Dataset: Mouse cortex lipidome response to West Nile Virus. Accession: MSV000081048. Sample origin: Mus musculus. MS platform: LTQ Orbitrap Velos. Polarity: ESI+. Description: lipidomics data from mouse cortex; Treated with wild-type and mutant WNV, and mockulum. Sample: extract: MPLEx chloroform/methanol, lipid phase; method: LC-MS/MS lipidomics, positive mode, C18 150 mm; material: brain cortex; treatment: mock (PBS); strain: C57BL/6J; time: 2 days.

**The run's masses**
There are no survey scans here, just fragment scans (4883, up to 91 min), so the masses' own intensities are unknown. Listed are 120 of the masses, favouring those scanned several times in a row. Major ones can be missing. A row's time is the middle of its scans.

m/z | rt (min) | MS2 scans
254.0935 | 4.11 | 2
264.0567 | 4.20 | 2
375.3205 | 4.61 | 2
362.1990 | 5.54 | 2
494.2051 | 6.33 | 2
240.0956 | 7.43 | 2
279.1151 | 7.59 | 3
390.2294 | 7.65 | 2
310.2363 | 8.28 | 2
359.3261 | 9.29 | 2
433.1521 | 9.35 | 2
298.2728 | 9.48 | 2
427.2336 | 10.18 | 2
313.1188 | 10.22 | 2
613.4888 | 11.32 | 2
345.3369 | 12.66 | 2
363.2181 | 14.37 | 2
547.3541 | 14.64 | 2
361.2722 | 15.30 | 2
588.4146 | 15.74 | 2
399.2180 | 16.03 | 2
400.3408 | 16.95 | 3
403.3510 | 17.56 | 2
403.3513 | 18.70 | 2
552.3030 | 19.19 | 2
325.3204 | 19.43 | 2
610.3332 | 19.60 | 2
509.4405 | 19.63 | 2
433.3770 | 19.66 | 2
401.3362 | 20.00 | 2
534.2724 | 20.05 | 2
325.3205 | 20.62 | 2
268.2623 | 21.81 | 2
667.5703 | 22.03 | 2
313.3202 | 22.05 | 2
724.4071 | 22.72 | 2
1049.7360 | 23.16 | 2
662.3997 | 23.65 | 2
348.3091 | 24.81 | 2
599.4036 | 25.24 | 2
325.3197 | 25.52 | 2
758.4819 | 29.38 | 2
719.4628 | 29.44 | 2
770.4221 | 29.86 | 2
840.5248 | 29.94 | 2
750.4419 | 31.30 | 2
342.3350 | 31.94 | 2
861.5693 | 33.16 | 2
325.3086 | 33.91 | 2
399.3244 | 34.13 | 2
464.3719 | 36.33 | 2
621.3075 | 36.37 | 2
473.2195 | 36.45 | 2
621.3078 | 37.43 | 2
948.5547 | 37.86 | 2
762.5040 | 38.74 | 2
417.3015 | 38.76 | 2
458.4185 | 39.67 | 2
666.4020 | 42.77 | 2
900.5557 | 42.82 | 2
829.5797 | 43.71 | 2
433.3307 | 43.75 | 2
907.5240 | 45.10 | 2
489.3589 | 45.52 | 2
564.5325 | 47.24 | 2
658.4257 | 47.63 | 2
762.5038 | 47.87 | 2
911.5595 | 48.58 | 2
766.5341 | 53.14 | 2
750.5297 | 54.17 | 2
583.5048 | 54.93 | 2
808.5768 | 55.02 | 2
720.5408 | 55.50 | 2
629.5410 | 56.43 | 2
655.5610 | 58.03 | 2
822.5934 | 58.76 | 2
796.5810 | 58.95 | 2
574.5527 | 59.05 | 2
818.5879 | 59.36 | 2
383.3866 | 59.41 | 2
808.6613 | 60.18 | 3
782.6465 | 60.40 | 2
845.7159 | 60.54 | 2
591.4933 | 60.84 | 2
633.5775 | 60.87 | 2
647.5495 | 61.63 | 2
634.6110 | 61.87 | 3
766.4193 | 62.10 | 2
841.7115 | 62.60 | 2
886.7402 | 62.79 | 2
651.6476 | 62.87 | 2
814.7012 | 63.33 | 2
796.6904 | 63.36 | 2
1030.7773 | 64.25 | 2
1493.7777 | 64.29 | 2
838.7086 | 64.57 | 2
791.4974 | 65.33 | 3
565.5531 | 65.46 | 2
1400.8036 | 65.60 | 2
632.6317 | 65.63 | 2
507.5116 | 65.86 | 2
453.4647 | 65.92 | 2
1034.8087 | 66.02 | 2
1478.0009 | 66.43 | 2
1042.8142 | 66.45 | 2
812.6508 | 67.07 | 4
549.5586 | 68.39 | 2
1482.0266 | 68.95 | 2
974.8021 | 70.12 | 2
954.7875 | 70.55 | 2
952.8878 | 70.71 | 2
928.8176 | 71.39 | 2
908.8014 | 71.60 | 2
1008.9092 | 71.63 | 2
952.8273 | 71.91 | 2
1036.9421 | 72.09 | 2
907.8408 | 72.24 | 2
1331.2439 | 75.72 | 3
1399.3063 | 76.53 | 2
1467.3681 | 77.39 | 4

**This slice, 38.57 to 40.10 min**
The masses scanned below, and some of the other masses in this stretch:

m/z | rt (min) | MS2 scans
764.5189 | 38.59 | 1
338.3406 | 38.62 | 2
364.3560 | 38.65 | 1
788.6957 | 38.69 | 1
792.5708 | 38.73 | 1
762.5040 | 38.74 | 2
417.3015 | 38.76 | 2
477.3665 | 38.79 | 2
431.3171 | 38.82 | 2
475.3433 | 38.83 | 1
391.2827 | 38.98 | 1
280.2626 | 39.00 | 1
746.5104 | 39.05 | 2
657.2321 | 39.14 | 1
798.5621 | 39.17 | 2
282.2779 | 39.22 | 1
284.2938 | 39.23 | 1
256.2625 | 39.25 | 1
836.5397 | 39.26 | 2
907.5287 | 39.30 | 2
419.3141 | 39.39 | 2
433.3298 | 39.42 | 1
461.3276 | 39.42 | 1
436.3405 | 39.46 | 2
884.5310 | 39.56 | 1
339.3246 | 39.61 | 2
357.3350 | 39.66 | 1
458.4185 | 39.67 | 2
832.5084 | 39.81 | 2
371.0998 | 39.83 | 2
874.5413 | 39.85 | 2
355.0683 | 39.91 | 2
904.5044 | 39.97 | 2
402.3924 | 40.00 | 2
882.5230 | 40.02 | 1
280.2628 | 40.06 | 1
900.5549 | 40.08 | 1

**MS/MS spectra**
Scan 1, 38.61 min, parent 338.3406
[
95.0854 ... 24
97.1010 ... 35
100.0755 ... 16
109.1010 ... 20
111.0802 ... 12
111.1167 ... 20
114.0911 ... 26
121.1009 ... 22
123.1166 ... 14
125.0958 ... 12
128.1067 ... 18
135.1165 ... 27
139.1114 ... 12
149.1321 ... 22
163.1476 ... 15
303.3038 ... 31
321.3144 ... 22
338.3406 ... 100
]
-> Lipid FA 22:1 amide (C22H43NO, [M+H]+); chains and positions are not fixed. Confidence 0.98.
Peak formulas, by exact mass: 338.3406 = C22H44NO+ precursor | 321.3144 = C22H41O+ loss of NH3 | 303.3038 = C22H39+ loss of H2O + NH3 | 163.1476 = C12H19+ | 149.1321 = C11H17+ | 139.1114 = C9H15O+ | 135.1165 = C10H15+ | 128.1067 = C7H14NO+ | 125.0958 = C8H13O+ | 123.1166 = C9H15+ | 121.1009 = C9H13+ | 114.0911 = C6H12NO+ | 111.1167 = C8H15+ | 111.0802 = C7H11O+ | 109.1010 = C8H13+ | 100.0755 = C5H10NO+ | 97.1010 = C7H13+ | 95.0854 = C7H11+

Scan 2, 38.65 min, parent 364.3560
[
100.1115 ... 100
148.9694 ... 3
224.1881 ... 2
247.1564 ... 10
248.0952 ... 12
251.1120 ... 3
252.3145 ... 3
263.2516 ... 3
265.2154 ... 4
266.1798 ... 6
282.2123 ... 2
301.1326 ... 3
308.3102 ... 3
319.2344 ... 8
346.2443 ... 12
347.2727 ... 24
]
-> Best ion formula, uncertain: C24H46NO+. Confidence 0.80.
Peak formulas, by exact mass: 100.1115 = C6H14N+

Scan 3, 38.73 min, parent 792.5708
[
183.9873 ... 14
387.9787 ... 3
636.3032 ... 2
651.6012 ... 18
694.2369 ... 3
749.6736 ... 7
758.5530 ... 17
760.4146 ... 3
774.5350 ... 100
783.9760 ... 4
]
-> Best ion formula, uncertain: C42H83NO10P+.

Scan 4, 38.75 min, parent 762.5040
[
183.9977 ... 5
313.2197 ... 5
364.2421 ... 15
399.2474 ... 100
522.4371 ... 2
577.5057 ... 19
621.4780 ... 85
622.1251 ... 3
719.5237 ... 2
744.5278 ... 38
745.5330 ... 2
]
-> The ion is C43H73NO8P+.

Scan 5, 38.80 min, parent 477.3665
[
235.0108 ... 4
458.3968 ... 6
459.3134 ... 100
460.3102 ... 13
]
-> Best ion formula, uncertain: C28H49N2O4+. A better scan would help confirm this. Much of the strong signal is not assigned to this ion.

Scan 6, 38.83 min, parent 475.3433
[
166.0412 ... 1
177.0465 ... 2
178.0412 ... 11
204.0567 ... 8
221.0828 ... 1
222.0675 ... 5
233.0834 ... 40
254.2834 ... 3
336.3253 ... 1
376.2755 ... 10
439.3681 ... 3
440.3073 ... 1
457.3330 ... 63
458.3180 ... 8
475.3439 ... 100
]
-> Neutral losses: NH3 to 458.3180, H2O to 457.3330. Candidate ion formulas, none certain: C29H48ClN2O+, score 0.12.

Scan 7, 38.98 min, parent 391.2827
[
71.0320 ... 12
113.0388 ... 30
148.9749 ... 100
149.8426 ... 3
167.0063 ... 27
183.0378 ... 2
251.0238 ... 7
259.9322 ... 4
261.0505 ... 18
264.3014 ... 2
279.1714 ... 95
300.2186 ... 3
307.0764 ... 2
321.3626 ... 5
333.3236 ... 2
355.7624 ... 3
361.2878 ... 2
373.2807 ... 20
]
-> Best ion formula, uncertain: C24H39O4+. A better scan would help confirm this. Much of the strong signal is not assigned to this ion.

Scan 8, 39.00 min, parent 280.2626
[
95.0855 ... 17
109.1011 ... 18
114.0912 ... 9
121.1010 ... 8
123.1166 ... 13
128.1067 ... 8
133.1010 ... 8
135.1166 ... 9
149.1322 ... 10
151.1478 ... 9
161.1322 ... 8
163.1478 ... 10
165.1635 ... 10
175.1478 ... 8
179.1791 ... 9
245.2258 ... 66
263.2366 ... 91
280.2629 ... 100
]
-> Probably FA 18:2 amide, C18H33NO, as [M+H]+. Confidence 0.72.
Peak formulas, by exact mass: 280.2629 = C18H34NO+ precursor | 263.2366 = C18H31O+ loss of NH3 | 245.2258 = C18H29+ loss of H2O + NH3 | 179.1791 = C13H23+ | 165.1635 = C12H21+ | 163.1478 = C12H19+ | 151.1478 = C11H19+ | 149.1322 = C11H17+ | 135.1166 = C10H15+ | 133.1010 = C10H13+ | 128.1067 = C7H14NO+ | 123.1166 = C9H15+ | 121.1010 = C9H13+ | 114.0912 = C6H12NO+ | 109.1011 = C8H13+ | 95.0855 = C7H11+

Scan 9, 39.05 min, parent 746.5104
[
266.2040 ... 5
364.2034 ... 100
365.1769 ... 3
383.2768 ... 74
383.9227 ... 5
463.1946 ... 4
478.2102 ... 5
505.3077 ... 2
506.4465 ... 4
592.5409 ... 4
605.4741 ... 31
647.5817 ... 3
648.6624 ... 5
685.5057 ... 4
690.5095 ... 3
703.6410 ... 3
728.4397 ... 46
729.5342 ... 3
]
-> Best ion formula, uncertain: C43H73NO7P+. A better scan would help confirm this.

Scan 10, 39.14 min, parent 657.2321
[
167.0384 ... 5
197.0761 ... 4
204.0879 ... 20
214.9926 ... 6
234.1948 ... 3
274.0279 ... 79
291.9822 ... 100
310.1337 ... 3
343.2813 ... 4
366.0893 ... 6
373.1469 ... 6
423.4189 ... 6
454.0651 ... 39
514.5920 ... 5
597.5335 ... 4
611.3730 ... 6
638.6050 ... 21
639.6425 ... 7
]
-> Best ion formula, uncertain: C25H41N2O18+. Confidence 0.68.
Peak formulas, by exact mass: 454.0651 = C11H20NO18+ | 373.1469 = C17H25O9+ | 204.0879 = C11H12N2O2+• | 197.0761 = C5H13N2O6+
Structure candidates for C25H42N2O19 [M+H-H2O]+, most likely first: 6'-SLN, CC(=O)NC1C(O)OC(CO)C(OC2OC(COC3(C(=O)O)CC(O)C(NC(C)=O)C(C(O)C(O)CO)O3)C(O)C(O)C2O)C1O (0.10) | none of these (0.90)

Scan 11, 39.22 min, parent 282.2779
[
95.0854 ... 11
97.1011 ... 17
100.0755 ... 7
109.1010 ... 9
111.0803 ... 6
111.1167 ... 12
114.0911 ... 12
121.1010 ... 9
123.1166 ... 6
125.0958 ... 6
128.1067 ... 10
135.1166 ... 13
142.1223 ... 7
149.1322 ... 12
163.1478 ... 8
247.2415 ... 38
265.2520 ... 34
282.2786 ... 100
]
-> A weak lead: FA 18:1 amide, C18H35NO, [M+H]+. Confidence 0.53.
Peak formulas, by exact mass: 282.2786 = C18H36NO+ precursor | 265.2520 = C18H33O+ loss of NH3 | 247.2415 = C18H31+ loss of H2O + NH3 | 149.1322 = C11H17+ | 142.1223 = C8H16NO+ | 135.1166 = C10H15+ | 128.1067 = C7H14NO+ | 125.0958 = C8H13O+ | 123.1166 = C9H15+ | 121.1010 = C9H13+ | 114.0911 = C6H12NO+ | 111.1167 = C8H15+ | 111.0803 = C7H11O+ | 109.1010 = C8H13+ | 100.0755 = C5H10NO+ | 97.1011 = C7H13+ | 95.0854 = C7H11+

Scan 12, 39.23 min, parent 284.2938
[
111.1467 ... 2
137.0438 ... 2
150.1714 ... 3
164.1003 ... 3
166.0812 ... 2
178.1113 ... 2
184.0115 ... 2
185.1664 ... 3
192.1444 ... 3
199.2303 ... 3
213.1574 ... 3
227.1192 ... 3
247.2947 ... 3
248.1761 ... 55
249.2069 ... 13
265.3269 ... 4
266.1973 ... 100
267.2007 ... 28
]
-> Best ion formula, uncertain: C18H38NO+. Much of the strong signal is not assigned to this ion.

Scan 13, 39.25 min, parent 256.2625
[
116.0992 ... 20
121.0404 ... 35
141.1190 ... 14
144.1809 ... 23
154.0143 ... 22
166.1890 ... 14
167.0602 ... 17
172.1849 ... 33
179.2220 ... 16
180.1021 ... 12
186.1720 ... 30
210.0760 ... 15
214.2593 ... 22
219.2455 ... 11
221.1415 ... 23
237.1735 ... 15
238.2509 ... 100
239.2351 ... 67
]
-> Best ion formula, uncertain: C16H34NO+.

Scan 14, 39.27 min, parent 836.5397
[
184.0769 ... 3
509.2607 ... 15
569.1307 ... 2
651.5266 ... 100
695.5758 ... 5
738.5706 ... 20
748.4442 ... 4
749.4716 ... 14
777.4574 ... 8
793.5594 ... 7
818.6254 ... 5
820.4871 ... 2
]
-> Best ion formula, uncertain: C46H79NO10P+. Confidence 0.85.
Peak formulas, by exact mass: 749.4716 = C42H70O9P+ loss of C4H9NO

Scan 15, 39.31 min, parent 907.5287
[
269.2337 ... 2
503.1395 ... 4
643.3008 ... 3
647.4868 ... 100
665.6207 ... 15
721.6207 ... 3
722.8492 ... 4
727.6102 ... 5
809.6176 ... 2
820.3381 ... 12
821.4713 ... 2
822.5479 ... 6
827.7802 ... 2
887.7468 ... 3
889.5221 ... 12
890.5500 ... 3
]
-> Best ion formula, uncertain: C49H80O13P+. A better scan would help confirm this. Confidence 0.72.
Peak formulas, by exact mass: 889.5221 = C49H78O12P+ loss of H2O | 647.4868 = C39H67O7+

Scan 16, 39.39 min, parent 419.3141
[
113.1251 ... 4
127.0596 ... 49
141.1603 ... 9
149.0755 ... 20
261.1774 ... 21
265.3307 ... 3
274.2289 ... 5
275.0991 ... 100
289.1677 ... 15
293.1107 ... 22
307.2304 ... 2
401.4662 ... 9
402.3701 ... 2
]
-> The ion is C26H43O4+. A better scan would help confirm this. Much of the strong signal is not assigned to this ion.

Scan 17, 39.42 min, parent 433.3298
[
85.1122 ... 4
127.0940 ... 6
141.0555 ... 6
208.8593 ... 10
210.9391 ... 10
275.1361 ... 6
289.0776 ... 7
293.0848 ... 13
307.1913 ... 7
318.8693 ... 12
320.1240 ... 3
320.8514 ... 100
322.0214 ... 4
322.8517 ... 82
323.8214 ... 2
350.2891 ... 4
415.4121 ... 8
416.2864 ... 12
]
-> Best ion formula, uncertain: C27H45O4+. This ion alone may not settle the call. Much of the strong signal is not assigned to this ion.

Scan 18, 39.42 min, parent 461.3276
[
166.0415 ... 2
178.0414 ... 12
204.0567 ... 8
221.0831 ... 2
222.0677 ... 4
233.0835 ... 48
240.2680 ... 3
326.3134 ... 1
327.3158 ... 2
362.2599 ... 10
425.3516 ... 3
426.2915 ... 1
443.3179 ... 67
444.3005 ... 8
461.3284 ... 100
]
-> Neutral losses: H2O to 443.3179. Candidate ion formulas, none certain: C28H46ClN2O+, score 0.42.

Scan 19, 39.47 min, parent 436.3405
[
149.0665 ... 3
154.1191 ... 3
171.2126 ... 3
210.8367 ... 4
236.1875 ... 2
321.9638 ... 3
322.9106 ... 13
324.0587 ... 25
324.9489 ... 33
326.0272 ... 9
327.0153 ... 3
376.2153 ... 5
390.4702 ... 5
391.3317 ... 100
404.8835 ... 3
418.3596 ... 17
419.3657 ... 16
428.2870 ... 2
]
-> Best ion formula, uncertain: C26H46NO4+. A better scan would help confirm this. Much of the strong signal is not assigned to this ion.

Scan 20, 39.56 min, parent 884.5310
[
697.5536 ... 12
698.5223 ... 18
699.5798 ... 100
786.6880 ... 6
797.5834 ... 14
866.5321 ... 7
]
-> A weak lead: PI 38:6, C47H79O13P, [M+H]+. What was isolated is the M+1 isotope of that ion. Confidence 0.58.

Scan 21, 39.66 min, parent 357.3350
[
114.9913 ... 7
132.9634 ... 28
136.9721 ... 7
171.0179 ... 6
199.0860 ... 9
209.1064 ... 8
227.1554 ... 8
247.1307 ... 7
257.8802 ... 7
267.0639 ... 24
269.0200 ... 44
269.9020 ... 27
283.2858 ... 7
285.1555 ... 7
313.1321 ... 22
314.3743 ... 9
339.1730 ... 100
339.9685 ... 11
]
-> Best ion formula, uncertain: C22H45O3+. This ion alone may not settle the call. Much of the strong signal is not assigned to this ion.

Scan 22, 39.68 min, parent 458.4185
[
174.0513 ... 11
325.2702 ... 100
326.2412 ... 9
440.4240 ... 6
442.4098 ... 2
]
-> The ion is C27H56NO4+. A better scan would help confirm this. Much of the strong signal is not assigned to this ion.

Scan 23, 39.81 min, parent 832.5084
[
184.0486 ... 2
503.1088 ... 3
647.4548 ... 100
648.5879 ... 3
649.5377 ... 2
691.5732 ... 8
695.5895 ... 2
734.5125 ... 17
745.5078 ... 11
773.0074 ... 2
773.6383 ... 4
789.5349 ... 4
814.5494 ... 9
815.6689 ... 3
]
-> Likely formula C46H74NO10P ([M+H]+, ion C46H75NO10P+). A better scan would help confirm this. Confidence 0.87.
Peak formulas, by exact mass: 734.5125 = C42H73NO7P+ loss of C4H2O3 | 647.4548 = C42H64O3P+

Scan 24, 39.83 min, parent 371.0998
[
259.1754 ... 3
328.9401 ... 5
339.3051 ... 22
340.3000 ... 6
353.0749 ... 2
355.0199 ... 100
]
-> Reads as siloxane background ion. A better scan would help confirm this. Confidence 0.93.

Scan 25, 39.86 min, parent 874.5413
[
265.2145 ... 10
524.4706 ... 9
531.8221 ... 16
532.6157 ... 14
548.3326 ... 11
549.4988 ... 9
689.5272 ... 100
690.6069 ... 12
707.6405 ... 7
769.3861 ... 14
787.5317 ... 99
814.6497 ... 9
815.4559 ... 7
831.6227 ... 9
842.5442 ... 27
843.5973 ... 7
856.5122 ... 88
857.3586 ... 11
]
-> Best ion formula, uncertain: C45H81NO13P+. This ion alone may not settle the call. Confidence 0.53.
Peak formulas, by exact mass: 856.5122 = C45H77O13P+• | 689.5272 = C42H74O5P+ | 549.4988 = C32H70O4P+ | 548.3326 = C27H51NO8P+ | 265.2145 = C17H29O2+

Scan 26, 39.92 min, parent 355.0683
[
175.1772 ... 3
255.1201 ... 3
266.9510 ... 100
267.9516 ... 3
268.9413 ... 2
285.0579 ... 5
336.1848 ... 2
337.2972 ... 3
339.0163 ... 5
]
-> Reads as siloxane background ion. A better scan would help confirm this. Confidence 0.93.

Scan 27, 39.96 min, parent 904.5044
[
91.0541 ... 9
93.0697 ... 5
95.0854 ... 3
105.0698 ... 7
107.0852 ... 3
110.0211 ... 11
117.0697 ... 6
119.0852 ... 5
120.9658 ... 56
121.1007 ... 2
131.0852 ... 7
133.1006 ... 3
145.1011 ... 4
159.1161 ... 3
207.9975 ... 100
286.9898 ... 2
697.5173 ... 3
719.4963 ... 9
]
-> Lipid PS 44:11 (C50H76NO10P, [M+Na]+); chains and positions are not fixed. Confidence 0.92.
Peak formulas, by exact mass: 207.9975 = C3H8NNaO6P+ | 145.1011 = C11H13+ | 131.0852 = C10H11+ | 119.0852 = C9H11+ | 117.0697 = C9H9+ | 110.0211 = C3H5NNaO2+ | 105.0698 = C8H9+ | 93.0697 = C7H9+ | 91.0541 = C7H7+

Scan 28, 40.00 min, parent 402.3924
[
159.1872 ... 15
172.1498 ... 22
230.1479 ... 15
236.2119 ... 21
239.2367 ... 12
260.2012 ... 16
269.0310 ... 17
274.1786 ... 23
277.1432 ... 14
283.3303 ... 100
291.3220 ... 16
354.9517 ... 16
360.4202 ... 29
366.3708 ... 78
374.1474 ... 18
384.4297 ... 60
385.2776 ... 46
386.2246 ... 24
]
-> Best ion formula, uncertain: C24H52NO3+.

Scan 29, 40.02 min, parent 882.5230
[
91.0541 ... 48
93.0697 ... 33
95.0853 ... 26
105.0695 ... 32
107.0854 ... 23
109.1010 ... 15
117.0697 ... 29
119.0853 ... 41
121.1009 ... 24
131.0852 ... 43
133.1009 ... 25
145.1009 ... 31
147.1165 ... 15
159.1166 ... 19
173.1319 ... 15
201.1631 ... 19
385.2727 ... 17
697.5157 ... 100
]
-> Comes out with scan 27, and together they fit one molecule, C50H76NO10P, as [M+Na]+ there and [M+H]+ here. PS 44:11, C50H76NO10P, [M+H]+; phosphatidylserine by its class-specific fragments. Only the total of carbons and double bonds is known.
Peak formulas, by exact mass: 385.2727 = C25H37O3+ | 201.1631 = C15H21+ | 173.1319 = C13H17+ | 159.1166 = C12H15+ | 147.1165 = C11H15+ | 145.1009 = C11H13+ | 133.1009 = C10H13+ | 131.0852 = C10H11+ | 121.1009 = C9H13+ | 119.0853 = C9H11+ | 117.0697 = C9H9+ | 109.1010 = C8H13+ | 107.0854 = C8H11+ | 105.0695 = C8H9+ | 95.0853 = C7H11+ | 93.0697 = C7H9+ | 91.0541 = C7H7+

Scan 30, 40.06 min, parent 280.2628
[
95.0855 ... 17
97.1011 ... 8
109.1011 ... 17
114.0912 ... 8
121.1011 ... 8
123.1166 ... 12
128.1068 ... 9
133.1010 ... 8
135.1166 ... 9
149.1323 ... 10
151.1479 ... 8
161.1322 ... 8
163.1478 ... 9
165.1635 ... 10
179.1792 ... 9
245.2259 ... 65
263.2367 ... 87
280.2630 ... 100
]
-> A weak lead: FA 18:2 amide, C18H33NO, [M+H]+. Confidence 0.68.
Peak formulas, by exact mass: 280.2630 = C18H34NO+ precursor | 263.2367 = C18H31O+ loss of NH3 | 245.2259 = C18H29+ loss of H2O + NH3 | 179.1792 = C13H23+ | 165.1635 = C12H21+ | 163.1478 = C12H19+ | 151.1479 = C11H19+ | 149.1323 = C11H17+ | 135.1166 = C10H15+ | 133.1010 = C10H13+ | 128.1068 = C7H14NO+ | 123.1166 = C9H15+ | 121.1011 = C9H13+ | 114.0912 = C6H12NO+ | 109.1011 = C8H13+ | 97.1011 = C7H13+ | 95.0855 = C7H11+

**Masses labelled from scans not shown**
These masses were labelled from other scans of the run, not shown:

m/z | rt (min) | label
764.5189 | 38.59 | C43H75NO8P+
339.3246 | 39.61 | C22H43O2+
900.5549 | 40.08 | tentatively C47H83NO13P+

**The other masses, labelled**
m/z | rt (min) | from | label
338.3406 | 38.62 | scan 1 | FA 22:1 amide, C22H43NO [M+H]+, usually a lab contaminant
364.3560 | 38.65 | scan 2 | tentatively C24H46NO+
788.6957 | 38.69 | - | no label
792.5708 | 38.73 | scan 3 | tentatively C42H83NO10P+
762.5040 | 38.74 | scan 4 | probably C43H73NO8P+
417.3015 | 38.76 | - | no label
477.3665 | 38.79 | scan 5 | tentatively C28H49N2O4+ (the spectrum may be mixed)
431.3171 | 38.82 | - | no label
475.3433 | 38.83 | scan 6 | no label
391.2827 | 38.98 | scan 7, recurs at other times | tentatively C24H39O4+ (the spectrum may be mixed) (perhaps background, or a peak's tail)
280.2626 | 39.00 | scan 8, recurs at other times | likely FA 18:2 amide, C18H33NO [M+H]+ (perhaps background, or a peak's tail)
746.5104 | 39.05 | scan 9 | tentatively C43H73NO7P+
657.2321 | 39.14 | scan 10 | tentatively C25H41N2O18+
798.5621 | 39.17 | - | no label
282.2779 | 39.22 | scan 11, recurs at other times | tentatively FA 18:1 amide, C18H35NO [M+H]+, usually a lab contaminant (perhaps background, or a peak's tail)
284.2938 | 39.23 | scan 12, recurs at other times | tentatively C18H38NO+ (the spectrum may be mixed) (perhaps background, or a peak's tail)
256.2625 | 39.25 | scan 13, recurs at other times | tentatively C16H34NO+ (perhaps background, or a peak's tail)
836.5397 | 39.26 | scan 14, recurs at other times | tentatively C46H79NO10P+ (perhaps background, or a peak's tail)
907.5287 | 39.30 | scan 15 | tentatively C49H80O13P+
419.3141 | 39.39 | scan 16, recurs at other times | probably C26H43O4+ (the spectrum may be mixed) (perhaps background, or a peak's tail)
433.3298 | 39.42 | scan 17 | tentatively C27H45O4+ (the spectrum may be mixed)
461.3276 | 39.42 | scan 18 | no label
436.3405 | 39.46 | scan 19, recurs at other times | tentatively C26H46NO4+ (the spectrum may be mixed) (perhaps background, or a peak's tail)
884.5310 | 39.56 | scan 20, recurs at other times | perhaps an isotope peak of C47H80O13P+ (perhaps background, or a peak's tail)
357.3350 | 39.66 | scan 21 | tentatively C22H45O3+ (the spectrum may be mixed)
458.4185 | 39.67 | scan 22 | probably C27H56NO4+ (the spectrum may be mixed)
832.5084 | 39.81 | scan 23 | probably C46H74NO10P [M+H]+
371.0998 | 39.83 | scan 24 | probably a siloxane background ion
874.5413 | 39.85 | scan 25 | tentatively C45H81NO13P+
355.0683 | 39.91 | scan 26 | probably a siloxane background ion
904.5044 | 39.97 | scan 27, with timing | probably [M+Na]+ of the molecule that gives 882.5230 (PS 44:11)
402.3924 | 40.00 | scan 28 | tentatively C24H52NO3+
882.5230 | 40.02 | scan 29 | PS 44:11, C50H76NO10P [M+H]+
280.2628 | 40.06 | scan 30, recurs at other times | tentatively FA 18:2 amide, C18H33NO [M+H]+ (perhaps background, or a peak's tail)

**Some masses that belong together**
- At 40.02 min, 2 masses probably come from one molecule, PS 44:11 (C50H76NO10P): 882.5230 [M+H]+ and 904.5044 [M+Na]+.